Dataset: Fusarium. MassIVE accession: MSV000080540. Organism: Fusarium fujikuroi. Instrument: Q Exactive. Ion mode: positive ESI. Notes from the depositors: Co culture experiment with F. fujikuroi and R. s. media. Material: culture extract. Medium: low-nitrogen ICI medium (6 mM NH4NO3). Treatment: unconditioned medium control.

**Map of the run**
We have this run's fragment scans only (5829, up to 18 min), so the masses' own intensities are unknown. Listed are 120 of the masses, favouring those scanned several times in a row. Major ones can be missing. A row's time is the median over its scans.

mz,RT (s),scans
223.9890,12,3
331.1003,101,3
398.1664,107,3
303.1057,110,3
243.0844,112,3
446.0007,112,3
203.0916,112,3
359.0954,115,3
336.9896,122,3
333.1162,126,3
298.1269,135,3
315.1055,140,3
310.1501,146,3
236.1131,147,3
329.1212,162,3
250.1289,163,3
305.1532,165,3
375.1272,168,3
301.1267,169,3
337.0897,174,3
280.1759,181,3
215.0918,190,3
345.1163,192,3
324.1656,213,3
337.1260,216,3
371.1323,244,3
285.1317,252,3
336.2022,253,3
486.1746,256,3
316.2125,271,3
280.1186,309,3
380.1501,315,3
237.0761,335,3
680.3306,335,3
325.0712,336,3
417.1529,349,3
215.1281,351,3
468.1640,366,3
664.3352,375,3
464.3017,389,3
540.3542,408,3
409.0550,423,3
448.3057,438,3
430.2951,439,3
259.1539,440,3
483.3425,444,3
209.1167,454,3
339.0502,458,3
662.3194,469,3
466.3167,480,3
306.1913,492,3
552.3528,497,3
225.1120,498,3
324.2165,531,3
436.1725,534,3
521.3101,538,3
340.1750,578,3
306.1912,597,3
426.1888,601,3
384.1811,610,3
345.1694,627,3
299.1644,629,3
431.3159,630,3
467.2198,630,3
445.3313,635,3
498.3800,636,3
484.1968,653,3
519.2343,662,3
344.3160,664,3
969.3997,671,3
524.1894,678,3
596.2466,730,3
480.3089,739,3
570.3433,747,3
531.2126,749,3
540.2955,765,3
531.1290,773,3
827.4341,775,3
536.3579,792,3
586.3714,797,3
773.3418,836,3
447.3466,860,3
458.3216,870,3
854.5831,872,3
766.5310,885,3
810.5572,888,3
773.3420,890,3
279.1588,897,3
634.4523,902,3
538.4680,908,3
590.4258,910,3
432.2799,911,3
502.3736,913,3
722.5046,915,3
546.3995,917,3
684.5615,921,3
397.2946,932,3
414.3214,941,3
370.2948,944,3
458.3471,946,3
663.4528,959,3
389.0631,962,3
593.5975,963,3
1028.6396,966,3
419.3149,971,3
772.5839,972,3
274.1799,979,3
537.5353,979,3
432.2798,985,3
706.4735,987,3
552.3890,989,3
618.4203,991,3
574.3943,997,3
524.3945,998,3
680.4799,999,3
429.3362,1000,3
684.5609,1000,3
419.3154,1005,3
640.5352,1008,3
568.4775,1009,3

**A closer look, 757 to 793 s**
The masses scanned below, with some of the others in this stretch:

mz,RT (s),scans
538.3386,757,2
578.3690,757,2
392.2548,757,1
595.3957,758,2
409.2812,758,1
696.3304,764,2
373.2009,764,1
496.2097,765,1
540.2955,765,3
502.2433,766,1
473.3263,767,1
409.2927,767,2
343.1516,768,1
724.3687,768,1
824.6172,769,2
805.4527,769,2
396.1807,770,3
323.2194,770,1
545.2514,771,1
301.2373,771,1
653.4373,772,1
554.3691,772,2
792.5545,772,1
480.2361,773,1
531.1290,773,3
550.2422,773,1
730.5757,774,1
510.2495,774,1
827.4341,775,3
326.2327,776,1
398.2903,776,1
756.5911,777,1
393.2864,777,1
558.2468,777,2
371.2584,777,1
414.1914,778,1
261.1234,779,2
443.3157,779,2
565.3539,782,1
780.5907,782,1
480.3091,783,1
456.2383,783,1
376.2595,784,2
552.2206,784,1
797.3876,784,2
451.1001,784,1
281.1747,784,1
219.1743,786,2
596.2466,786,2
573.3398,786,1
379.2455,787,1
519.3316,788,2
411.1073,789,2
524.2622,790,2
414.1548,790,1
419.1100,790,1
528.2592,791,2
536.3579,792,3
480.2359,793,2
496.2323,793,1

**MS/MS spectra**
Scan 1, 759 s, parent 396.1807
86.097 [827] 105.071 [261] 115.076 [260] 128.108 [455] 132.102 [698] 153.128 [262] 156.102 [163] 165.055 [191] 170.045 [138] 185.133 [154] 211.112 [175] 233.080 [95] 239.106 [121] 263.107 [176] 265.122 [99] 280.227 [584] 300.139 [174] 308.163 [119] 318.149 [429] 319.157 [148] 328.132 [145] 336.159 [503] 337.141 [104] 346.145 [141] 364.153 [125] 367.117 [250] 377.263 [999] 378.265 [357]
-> Ion formula probably C23H26NO5+. A better scan would help confirm this. Estimated probability 0.80.
Fragment ions: 86.097 C5H12N+ | 105.071 C8H9+ | 115.076 C6H11O2+ | 128.108 C7H14NO+ | 132.102 C6H14NO2+ | 153.128 C10H17O+ | 156.102 C8H14NO2+ | 165.055 C9H9O3+ | 170.045 C7H8NO4+ | 185.133 C14H17+ | 211.112 C15H15O+ | 239.106 C16H15O2+ | 263.107 C18H15O2+ | 265.122 C18H17O2+ | 300.139 C21H18NO+ | 318.149 C21H20NO2+ loss of C2H6O3 | 319.157 C21H21NO2+• | 328.132 C19H20O5+• | 336.159 C21H22NO3+ loss of C2H4O2 | 346.145 C22H20NO3+

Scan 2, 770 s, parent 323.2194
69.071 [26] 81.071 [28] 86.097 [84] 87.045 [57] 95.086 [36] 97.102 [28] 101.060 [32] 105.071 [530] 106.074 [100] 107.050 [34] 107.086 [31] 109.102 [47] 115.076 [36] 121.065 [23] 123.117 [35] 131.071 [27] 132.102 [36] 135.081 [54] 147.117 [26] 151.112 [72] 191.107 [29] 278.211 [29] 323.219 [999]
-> By mass alone: 131.071 C6H11O3+, 123.117 C9H15+, 109.102 C8H13+, 107.086 C8H11+, 107.050 C7H7O+, 105.071 C8H9+, 101.060 C5H9O2+, 97.102 C7H13+, 95.086 C7H11+, 87.045 C4H7O2+, 86.097 C5H12N+, 81.071 C6H9+.

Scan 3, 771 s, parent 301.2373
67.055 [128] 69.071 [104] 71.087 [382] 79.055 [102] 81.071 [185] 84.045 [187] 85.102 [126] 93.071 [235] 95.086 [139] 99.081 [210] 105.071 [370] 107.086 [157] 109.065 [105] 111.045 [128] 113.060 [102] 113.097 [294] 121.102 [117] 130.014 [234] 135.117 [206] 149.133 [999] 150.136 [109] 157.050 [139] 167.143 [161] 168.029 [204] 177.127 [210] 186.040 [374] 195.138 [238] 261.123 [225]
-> Ion formula probably C17H33O4+. Estimated probability 0.84.
Fragment ions: 67.055 C5H7+ | 69.071 C5H9+ | 71.087 C5H11+ | 79.055 C6H7+ | 81.071 C6H9+ | 85.102 C6H13+ | 93.071 C7H9+ | 95.086 C7H11+ | 99.081 C6H11O+ | 105.071 C8H9+ | 107.086 C8H11+ | 109.065 C7H9O+ | 111.045 C6H7O2+ | 113.060 C6H9O2+ | 113.097 C7H13O+ | 121.102 C9H13+ | 135.117 C10H15+ | 149.133 C11H17+ | 167.143 C11H19O+

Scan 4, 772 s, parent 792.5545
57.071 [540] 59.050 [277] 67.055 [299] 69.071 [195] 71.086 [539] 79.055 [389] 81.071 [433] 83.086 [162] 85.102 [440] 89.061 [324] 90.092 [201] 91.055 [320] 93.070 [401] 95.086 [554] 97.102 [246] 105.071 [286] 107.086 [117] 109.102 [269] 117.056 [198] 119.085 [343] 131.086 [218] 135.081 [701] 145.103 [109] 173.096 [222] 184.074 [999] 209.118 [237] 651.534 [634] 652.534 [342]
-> The ion is C45H79NO8P+. Estimated probability 0.99.
Fragment ions: 57.071 C4H9+ | 67.055 C5H7+ | 69.071 C5H9+ | 71.086 C5H11+ | 79.055 C6H7+ | 81.071 C6H9+ | 83.086 C6H11+ | 85.102 C6H13+ | 90.092 C4H12NO+ | 91.055 C7H7+ | 93.070 C7H9+ | 95.086 C7H11+ | 97.102 C7H13+ | 105.071 C8H9+ | 107.086 C8H11+ | 109.102 C8H13+ | 117.056 C5H9O3+ | 119.085 C9H11+ | 131.086 C10H11+ | 135.081 C9H11O+ | 145.103 C11H13+ | 173.096 C12H13O+ | 184.074 C5H15NO4P+ | 209.118 C12H17O3+ | 652.534 C42H70NO4+

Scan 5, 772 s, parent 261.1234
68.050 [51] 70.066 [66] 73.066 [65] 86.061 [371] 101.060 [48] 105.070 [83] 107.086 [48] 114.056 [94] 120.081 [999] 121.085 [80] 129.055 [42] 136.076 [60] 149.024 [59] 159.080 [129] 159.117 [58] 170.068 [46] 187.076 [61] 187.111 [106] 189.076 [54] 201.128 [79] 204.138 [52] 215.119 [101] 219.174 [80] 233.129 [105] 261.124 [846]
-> The ion is C14H17N2O3+. Estimated probability 1.00. Class: Carboxylic acids and derivatives.
Fragment ions: 68.050 C4H6N+ | 70.066 C4H8N+ | 73.066 C4H9O+ | 86.061 C4H8NO+ | 101.060 C5H9O2+ | 105.070 C8H9+ | 107.086 C8H11+ | 114.056 C5H8NO2+ | 120.081 C8H10N+ | 129.055 C6H9O3+ | 136.076 C8H10NO+ | 149.024 C8H5O3+ | 159.080 C11H11O+ | 159.117 C12H15+ | 187.076 C12H11O2+ loss of C2H6N2O | 215.119 C13H15N2O+ loss of CH2O2 | 233.129 C13H17N2O2+ loss of CO | 261.124 C14H17N2O3+ (precursor)

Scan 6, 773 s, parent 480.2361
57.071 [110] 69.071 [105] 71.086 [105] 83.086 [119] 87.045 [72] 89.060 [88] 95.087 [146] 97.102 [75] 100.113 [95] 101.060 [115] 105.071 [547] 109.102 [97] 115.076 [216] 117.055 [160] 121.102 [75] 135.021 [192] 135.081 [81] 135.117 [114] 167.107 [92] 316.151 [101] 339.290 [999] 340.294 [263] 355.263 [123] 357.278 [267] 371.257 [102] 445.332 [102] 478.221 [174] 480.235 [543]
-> By mass alone: 135.117 C10H15+, 135.081 C9H11O+, 121.102 C9H13+, 117.055 C5H9O3+, 115.076 C6H11O2+, 109.102 C8H13+, 105.071 C8H9+, 101.060 C5H9O2+, 100.113 C6H14N+, 97.102 C7H13+, 95.087 C7H11+, 89.060 C4H9O2+, 87.045 C4H7O2+, 83.086 C6H11+, 71.086 C5H11+, 69.071 C5H9+.

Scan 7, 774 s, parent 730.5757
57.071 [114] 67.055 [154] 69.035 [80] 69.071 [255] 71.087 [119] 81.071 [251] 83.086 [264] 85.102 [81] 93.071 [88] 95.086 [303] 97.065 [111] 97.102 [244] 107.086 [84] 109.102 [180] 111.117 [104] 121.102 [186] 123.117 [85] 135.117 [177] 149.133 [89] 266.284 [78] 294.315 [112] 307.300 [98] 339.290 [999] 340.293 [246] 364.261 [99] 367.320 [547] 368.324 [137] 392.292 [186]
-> The ion is C41H81NO7P+. Estimated probability 1.00. Class: Glycerophospholipids.
Fragment ions: 57.071 C4H9+ | 67.055 C5H7+ | 69.035 C4H5O+ | 69.071 C5H9+ | 71.087 C5H11+ | 81.071 C6H9+ | 83.086 C6H11+ | 85.102 C6H13+ | 93.071 C7H9+ | 95.086 C7H11+ | 97.065 C6H9O+ | 97.102 C7H13+ | 107.086 C8H11+ | 109.102 C8H13+ | 111.117 C8H15+ | 121.102 C9H13+ | 123.117 C9H15+ | 135.117 C10H15+ | 149.133 C11H17+ | 266.284 C18H36N+ | 294.315 C20H40N+ | 307.300 C21H39O+ | 339.290 C21H39O3+ | 364.261 C18H39NO4P+ | 367.320 C23H43O3+ | 392.292 C20H43NO4P+

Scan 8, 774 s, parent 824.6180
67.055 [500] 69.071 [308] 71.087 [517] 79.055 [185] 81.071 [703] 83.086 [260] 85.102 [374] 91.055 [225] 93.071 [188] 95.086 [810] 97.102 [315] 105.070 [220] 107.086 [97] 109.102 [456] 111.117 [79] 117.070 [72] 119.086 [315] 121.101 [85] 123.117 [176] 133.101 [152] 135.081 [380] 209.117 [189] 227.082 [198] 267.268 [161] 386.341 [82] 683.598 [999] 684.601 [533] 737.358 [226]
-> Lipid: PE 42:4 (C47H86NO8P, [M+H]+). Only the total of carbons and double bonds is known.
Fragment ions: 67.055 C5H7+ | 69.071 C5H9+ | 71.087 C5H11+ | 79.055 C6H7+ | 81.071 C6H9+ | 83.086 C6H11+ | 85.102 C6H13+ | 91.055 C7H7+ | 93.071 C7H9+ | 95.086 C7H11+ | 97.102 C7H13+ | 105.070 C8H9+ | 107.086 C8H11+ | 109.102 C8H13+ | 111.117 C8H15+ | 117.070 C9H9+ | 119.086 C9H11+ | 121.101 C9H13+ | 123.117 C9H15+ | 133.101 C10H13+ | 135.081 C9H11O+ | 209.117 C12H17O3+ | 267.268 C18H35O+ | 386.341 C26H44NO+ | 683.598 C45H79O4+

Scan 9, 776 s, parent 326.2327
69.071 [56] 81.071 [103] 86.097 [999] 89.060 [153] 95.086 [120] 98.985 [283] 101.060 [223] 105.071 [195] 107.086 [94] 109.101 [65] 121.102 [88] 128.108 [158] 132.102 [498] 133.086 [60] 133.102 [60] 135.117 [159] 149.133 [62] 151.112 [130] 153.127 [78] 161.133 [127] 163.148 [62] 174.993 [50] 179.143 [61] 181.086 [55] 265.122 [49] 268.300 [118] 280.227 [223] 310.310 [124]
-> Ion C18H32NO4+, likely [M+H]+ of C18H31NO4; structure open. Estimated probability 0.93. Class: Carboxylic acids and derivatives.
Fragment ions: 69.071 C5H9+ | 81.071 C6H9+ | 86.097 C5H12N+ | 95.086 C7H11+ | 101.060 C5H9O2+ | 105.071 C8H9+ | 107.086 C8H11+ | 109.101 C8H13+ | 121.102 C9H13+ | 128.108 C7H14NO+ | 132.102 C6H14NO2+ | 133.102 C10H13+ | 135.117 C10H15+ | 149.133 C11H17+ | 151.112 C10H15O+ | 153.127 C10H17O+ | 161.133 C12H17+ | 163.148 C12H19+ | 179.143 C12H19O+ | 181.086 C10H13O3+ | 280.227 C17H30NO2+ loss of CH2O2
Ranked candidates for C18H31NO4 [M+H]+: N-<9,10-dihydrojasmonoyl>-(S)-isoleucine, CCCCCC1C(=O)CCC1CC(=O)NC(C(=O)O)C(C)CC (0.11) | not listed (0.89)

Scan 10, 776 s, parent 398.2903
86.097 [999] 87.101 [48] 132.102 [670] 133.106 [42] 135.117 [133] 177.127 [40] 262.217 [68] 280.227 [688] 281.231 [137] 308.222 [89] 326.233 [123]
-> Ion C22H40NO5+, likely [M+H]+ of C22H39NO5; structure open. Estimated probability 0.75. Class: Carboxylic acids and derivatives.
Fragment ions: 86.097 C5H12N+ | 132.102 C6H14NO2+ | 135.117 C10H15+ | 177.127 C12H17O+ | 262.217 C17H28NO+ | 280.227 C17H30NO2+ | 308.222 C18H30NO3+ loss of C4H10O2 | 326.233 C18H32NO4+ loss of C4H8O

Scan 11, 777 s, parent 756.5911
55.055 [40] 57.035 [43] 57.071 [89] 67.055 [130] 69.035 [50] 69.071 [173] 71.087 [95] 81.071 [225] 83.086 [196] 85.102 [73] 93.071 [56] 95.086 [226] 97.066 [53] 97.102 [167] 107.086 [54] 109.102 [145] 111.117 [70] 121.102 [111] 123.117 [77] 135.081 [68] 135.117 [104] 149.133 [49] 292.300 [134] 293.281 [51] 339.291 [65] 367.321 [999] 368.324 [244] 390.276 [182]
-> Ion C43H83NO7P+, likely [M+H]+ of C43H82NO7P; structure open. Estimated probability 0.98. Class: Glycerophospholipids.
Fragment ions: 57.035 C3H5O+ | 57.071 C4H9+ | 67.055 C5H7+ | 69.035 C4H5O+ | 69.071 C5H9+ | 71.087 C5H11+ | 81.071 C6H9+ | 83.086 C6H11+ | 85.102 C6H13+ | 93.071 C7H9+ | 95.086 C7H11+ | 97.066 C6H9O+ | 97.102 C7H13+ | 107.086 C8H11+ | 109.102 C8H13+ | 111.117 C8H15+ | 121.102 C9H13+ | 123.117 C9H15+ | 135.081 C9H11O+ | 135.117 C10H15+ | 149.133 C11H17+ | 292.300 C20H38N+ | 339.291 C21H39O3+ | 367.321 C23H43O3+ | 390.276 C20H41NO4P+

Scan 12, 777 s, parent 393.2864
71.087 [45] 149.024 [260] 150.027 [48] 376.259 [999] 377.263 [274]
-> Ion formula probably C21H37N4O3+. Estimated probability 0.64.
Fragment ions: 71.087 C5H11+ | 149.024 C8H5O3+ | 376.259 C21H34N3O3+ loss of NH3
Ranked candidates for C21H33N3O3 [M+NH4]+: CC(C)(C)C(=O)Nc1cc(NC(=O)C(C)(C)C)cc(NC(=O)C(C)(C)C)c1 (0.25) | not listed (0.75)

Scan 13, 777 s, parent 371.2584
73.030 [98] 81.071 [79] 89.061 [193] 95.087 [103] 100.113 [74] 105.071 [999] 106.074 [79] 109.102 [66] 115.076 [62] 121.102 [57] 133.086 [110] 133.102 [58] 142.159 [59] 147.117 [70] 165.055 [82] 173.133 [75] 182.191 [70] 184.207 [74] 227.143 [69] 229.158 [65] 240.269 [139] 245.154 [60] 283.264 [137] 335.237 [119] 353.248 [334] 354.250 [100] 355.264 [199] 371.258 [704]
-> The ion is C24H35O3+. May be an in-source fragment. Estimated probability 0.99.
Fragment ions: 73.030 C3H5O2+ | 81.071 C6H9+ | 95.087 C7H11+ | 105.071 C8H9+ | 109.102 C8H13+ | 115.076 C6H11O2+ | 121.102 C9H13+ | 133.102 C10H13+ | 147.117 C11H15+ | 165.055 C9H9O3+ | 173.133 C13H17+ | 227.143 C16H19O+ | 245.154 C16H21O2+ | 335.237 C24H31O+ loss of 2 H2O | 353.248 C24H33O2+ loss of H2O | 371.258 C24H35O3+ (precursor)

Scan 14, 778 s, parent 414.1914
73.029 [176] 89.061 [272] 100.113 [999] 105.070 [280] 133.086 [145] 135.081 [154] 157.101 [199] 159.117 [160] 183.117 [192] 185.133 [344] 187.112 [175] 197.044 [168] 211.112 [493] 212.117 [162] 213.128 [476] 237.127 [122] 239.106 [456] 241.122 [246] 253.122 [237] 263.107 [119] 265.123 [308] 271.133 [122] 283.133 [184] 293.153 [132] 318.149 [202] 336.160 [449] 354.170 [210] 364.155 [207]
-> Ion C23H28NO6+, likely [M+H]+ of C23H27NO6; structure open. Estimated probability 0.95.
Fragment ions: 73.029 C3H5O2+ | 100.113 C6H14N+ | 105.070 C8H9+ | 135.081 C9H11O+ | 157.101 C12H13+ | 159.117 C12H15+ | 183.117 C14H15+ | 185.133 C14H17+ | 187.112 C13H15O+ | 197.044 C9H9O5+ | 211.112 C15H15O+ | 213.128 C15H17O+ | 253.122 C17H17O2+ | 263.107 C18H15O2+ | 265.123 C18H17O2+ | 271.133 C17H19O3+ | 283.133 C18H19O3+ | 318.149 C21H20NO2+ | 336.160 C21H22NO3+ loss of C2H6O3 | 354.170 C21H24NO4+ loss of C2H4O2 | 364.155 C22H22NO4+

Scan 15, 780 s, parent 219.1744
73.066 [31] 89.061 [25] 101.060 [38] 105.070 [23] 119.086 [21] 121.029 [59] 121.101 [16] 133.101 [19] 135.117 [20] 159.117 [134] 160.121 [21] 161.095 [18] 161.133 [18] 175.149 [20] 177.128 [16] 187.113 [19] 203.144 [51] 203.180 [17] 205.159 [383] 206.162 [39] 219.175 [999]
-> The ion is C15H23O+. Estimated probability 1.00.
Fragment ions: 73.066 C4H9O+ | 105.070 C8H9+ | 119.086 C9H11+ | 121.101 C9H13+ loss of C6H10O | 133.101 C10H13+ loss of C5H10O | 135.117 C10H15+ loss of C5H8O | 159.117 C12H15+ loss of C3H8O | 161.133 C12H17+ loss of C3H6O | 175.149 C13H19+ loss of C2H4O | 177.128 C12H17O+ loss of C3H6 | 203.144 C14H19O+ loss of CH4 | 205.159 C14H21O+ loss of CH2 | 219.175 C15H23O+ (precursor)
Ranked candidates for C15H24O2 [M+H-H2O]+: 2,6-di-tert-butyl-4-methoxyphenol, COc1cc(C(C)(C)C)c(O)c(C(C)(C)C)c1 (0.12) | 3,5-Di-tert-butyl-4-hydroxybenzyl alcohol, CC(C)(C)c1cc(CO)cc(C(C)(C)C)c1O (0.10) | not listed (0.78)

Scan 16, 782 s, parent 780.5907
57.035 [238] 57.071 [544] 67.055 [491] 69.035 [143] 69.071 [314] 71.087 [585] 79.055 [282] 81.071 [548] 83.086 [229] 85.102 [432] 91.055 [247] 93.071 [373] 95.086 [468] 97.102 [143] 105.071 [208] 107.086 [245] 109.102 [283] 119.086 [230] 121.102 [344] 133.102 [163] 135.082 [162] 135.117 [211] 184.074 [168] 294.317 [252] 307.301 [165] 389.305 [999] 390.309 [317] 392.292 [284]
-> The ion is C45H83NO7P+. Estimated probability 0.96. Class: Glycerophospholipids.
Fragment ions: 57.035 C3H5O+ | 57.071 C4H9+ | 67.055 C5H7+ | 69.035 C4H5O+ | 69.071 C5H9+ | 71.087 C5H11+ | 79.055 C6H7+ | 81.071 C6H9+ | 83.086 C6H11+ | 85.102 C6H13+ | 91.055 C7H7+ | 93.071 C7H9+ | 95.086 C7H11+ | 97.102 C7H13+ | 105.071 C8H9+ | 107.086 C8H11+ | 109.102 C8H13+ | 119.086 C9H11+ | 121.102 C9H13+ | 133.102 C10H13+ | 135.082 C9H11O+ | 135.117 C10H15+ | 184.074 C5H15NO4P+ | 294.317 C20H40N+ | 307.301 C21H39O+ | 389.305 C25H41O3+ | 392.292 C20H43NO4P+

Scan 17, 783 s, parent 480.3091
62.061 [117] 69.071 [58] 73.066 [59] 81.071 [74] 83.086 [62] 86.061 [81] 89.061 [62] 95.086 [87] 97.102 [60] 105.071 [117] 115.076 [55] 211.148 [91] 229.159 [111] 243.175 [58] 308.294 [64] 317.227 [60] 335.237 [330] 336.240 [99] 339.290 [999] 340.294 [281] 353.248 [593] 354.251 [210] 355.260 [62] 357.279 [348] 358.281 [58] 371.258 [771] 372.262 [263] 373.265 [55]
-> Level 3: LPE 18:1 | C23H46NO7P | [M+H]+.
Fragment ions: 62.061 C2H8NO+ | 69.071 C5H9+ | 73.066 C4H9O+ | 81.071 C6H9+ | 83.086 C6H11+ | 86.061 C4H8NO+ | 89.061 C4H9O2+ | 95.086 C7H11+ | 97.102 C7H13+ | 105.071 C8H9+ | 115.076 C6H11O2+ | 211.148 C16H19+ | 229.159 C16H21O+ | 243.175 C17H23O+ | 317.227 C17H34O3P+ | 335.237 C17H36O4P+ | 339.290 C21H39O3+ | 353.248 C17H38O5P+ | 371.258 C17H40O6P+

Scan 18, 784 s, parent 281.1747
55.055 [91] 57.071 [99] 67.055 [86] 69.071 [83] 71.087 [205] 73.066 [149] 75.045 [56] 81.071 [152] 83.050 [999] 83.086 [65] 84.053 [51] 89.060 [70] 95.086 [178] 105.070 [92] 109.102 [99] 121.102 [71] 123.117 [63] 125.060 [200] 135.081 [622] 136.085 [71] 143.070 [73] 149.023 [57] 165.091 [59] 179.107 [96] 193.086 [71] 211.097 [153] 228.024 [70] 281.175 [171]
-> The ion is C16H25O4+. Estimated probability 1.00.
Fragment ions: 55.055 C4H7+ | 57.071 C4H9+ | 67.055 C5H7+ | 69.071 C5H9+ | 71.087 C5H11+ | 73.066 C4H9O+ | 75.045 C3H7O2+ | 81.071 C6H9+ | 83.050 C5H7O+ | 83.086 C6H11+ | 95.086 C7H11+ | 105.070 C8H9+ | 109.102 C8H13+ | 121.102 C9H13+ | 123.117 C9H15+ | 125.060 C7H9O2+ | 135.081 C9H11O+ | 143.070 C7H11O3+ | 149.023 C8H5O3+ | 165.091 C10H13O2+ | 179.107 C11H15O2+ | 193.086 C11H13O3+ loss of C5H12O | 211.097 C11H15O4+ loss of C5H10 | 281.175 C16H25O4+ (precursor)

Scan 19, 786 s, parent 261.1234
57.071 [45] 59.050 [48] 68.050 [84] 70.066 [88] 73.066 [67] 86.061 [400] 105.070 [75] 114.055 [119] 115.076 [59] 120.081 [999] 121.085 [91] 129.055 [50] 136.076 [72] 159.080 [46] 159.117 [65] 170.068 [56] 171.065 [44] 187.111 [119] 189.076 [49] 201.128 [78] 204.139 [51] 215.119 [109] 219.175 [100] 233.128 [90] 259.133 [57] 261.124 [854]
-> The ion is C14H17N2O3+. Estimated probability 1.00. Class: Carboxylic acids and derivatives.
Fragment ions: 57.071 C4H9+ | 59.050 C3H7O+ | 68.050 C4H6N+ | 70.066 C4H8N+ | 73.066 C4H9O+ | 86.061 C4H8NO+ | 105.070 C8H9+ | 114.055 C5H8NO2+ | 115.076 C6H11O2+ | 120.081 C8H10N+ | 129.055 C6H9O3+ | 136.076 C8H10NO+ | 159.080 C11H11O+ | 159.117 C12H15+ | 215.119 C13H15N2O+ loss of CH2O2 | 261.124 C14H17N2O3+ (precursor)

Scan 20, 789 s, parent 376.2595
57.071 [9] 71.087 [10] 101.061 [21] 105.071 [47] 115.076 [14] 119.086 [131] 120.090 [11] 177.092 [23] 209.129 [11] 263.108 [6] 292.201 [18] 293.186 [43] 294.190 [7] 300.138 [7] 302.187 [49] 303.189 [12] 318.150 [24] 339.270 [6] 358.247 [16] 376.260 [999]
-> The ion is C21H34N3O3+. Estimated probability 0.97.
Fragment ions: 71.087 C5H11+ | 101.061 C5H9O2+ | 105.071 C8H9+ | 115.076 C6H11O2+ | 119.086 C9H11+ | 177.092 C11H13O2+ | 209.129 C11H17N2O2+ | 293.186 C16H25N2O3+ loss of C5H9N | 302.187 C17H24N3O2+ loss of C4H10O | 376.260 C21H34N3O3+ (precursor)

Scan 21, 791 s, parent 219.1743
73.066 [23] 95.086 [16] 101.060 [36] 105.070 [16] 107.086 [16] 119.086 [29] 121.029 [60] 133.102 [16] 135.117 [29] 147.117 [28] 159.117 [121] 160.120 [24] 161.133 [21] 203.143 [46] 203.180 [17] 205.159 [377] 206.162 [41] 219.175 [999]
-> The ion is C15H23O+. Estimated probability 1.00.
Fragment ions: 73.066 C4H9O+ | 95.086 C7H11+ | 105.070 C8H9+ | 107.086 C8H11+ | 119.086 C9H11+ | 133.102 C10H13+ loss of C5H10O | 135.117 C10H15+ loss of C5H8O | 147.117 C11H15+ loss of C4H8O | 159.117 C12H15+ loss of C3H8O | 161.133 C12H17+ loss of C3H6O | 203.143 C14H19O+ loss of CH4 | 205.159 C14H21O+ loss of CH2 | 219.175 C15H23O+ (precursor)
Ranked candidates for C15H24O2 [M+H-H2O]+: 2,6-di-tert-butyl-4-methoxyphenol, COc1cc(C(C)(C)C)c(O)c(C(C)(C)C)c1 (0.12) | 3,5-Di-tert-butyl-4-hydroxybenzyl alcohol, CC(C)(C)c1cc(CO)cc(C(C)(C)C)c1O (0.10) | not listed (0.78)

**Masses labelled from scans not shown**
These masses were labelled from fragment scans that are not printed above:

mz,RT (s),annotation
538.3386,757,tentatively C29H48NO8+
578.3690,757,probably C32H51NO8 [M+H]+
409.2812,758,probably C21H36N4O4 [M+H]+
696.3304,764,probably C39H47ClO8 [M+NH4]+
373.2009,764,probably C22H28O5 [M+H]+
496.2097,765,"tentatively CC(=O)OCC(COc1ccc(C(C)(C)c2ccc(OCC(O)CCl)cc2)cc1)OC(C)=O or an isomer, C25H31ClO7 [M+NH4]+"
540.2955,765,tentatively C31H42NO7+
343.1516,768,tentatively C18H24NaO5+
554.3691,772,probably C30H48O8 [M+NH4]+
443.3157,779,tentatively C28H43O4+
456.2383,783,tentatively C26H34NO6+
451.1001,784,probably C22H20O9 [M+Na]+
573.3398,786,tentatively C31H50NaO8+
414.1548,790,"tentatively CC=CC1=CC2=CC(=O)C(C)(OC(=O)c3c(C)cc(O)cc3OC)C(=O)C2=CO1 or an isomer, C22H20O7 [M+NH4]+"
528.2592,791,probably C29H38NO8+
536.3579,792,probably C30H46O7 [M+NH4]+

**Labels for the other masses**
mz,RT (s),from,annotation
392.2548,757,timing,probably [M+H-NH3]+ of the molecule that gives 409.2812 (C21H36N4O4)
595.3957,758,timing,probably [M+NH4]+ of the molecule that gives 578.3690 (C32H51NO8)
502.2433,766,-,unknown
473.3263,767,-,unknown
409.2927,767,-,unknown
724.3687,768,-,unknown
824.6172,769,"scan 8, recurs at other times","PE 42:4, C47H86NO8P [M+H]+ (perhaps background, or a peak's tail)"
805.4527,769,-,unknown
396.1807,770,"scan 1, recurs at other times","tentatively C23H26NO5+ (perhaps background, or a peak's tail)"
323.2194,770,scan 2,unknown
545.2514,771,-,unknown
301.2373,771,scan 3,tentatively C17H33O4+
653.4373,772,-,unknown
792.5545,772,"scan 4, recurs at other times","C45H79NO8P+ (perhaps background, or a peak's tail)"
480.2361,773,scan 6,unknown
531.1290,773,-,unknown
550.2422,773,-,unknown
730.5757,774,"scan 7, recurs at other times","C41H81NO7P+ (perhaps background, or a peak's tail)"
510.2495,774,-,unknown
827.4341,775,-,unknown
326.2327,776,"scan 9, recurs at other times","probably C18H31NO4 [M+H]+ (perhaps background, or a peak's tail)"
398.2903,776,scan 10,probably C22H39NO5 [M+H]+
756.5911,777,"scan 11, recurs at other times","probably C43H82NO7P [M+H]+ (perhaps background, or a peak's tail)"
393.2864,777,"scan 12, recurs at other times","tentatively C21H37N4O3+ (perhaps background, or a peak's tail)"
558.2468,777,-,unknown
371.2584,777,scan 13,C24H35O3+
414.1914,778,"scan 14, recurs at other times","probably C23H27NO6 [M+H]+ (perhaps background, or a peak's tail)"
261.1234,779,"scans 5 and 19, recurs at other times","C14H17N2O3+ (perhaps background, or a peak's tail)"
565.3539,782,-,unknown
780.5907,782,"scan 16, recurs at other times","C45H83NO7P+ (perhaps background, or a peak's tail)"
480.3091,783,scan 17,"LPE 18:1, C23H46NO7P [M+H]+"
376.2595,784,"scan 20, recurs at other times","C21H34N3O3+ (perhaps background, or a peak's tail)"
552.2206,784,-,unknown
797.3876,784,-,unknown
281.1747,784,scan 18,C16H25O4+
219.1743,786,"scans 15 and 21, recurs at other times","C15H23O+ (perhaps background, or a peak's tail)"
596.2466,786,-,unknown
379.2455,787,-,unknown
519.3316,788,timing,probably [M+H]+ of the molecule that gives 536.3579 (C30H46O7)
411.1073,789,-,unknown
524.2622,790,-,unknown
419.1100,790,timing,probably [M+Na]+ of the molecule that gives 414.1548 (C22H20O7)
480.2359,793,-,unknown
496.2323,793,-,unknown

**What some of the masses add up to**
- At 757 s, 2 masses probably come from one molecule, C32H51NO8: 578.3690 [M+H]+ and 595.3957 [M+NH4]+.
- At 758 s, 2 masses probably come from one molecule, C21H36N4O4: 409.2812 [M+H]+ and 392.2548 [M+H-NH3]+.
- At 790 s, 2 masses probably come from one molecule, tentatively CC=CC1=CC2=CC(=O)C(C)(OC(=O)c3c(C)cc(O)cc3OC)C(=O)C2=CO1 or an isomer (C22H20O7): 414.1548 [M+NH4]+ and 419.1100 [M+Na]+.
- At 792 s, 2 masses probably come from one molecule, C30H46O7: 536.3579 [M+NH4]+ and 519.3316 [M+H]+.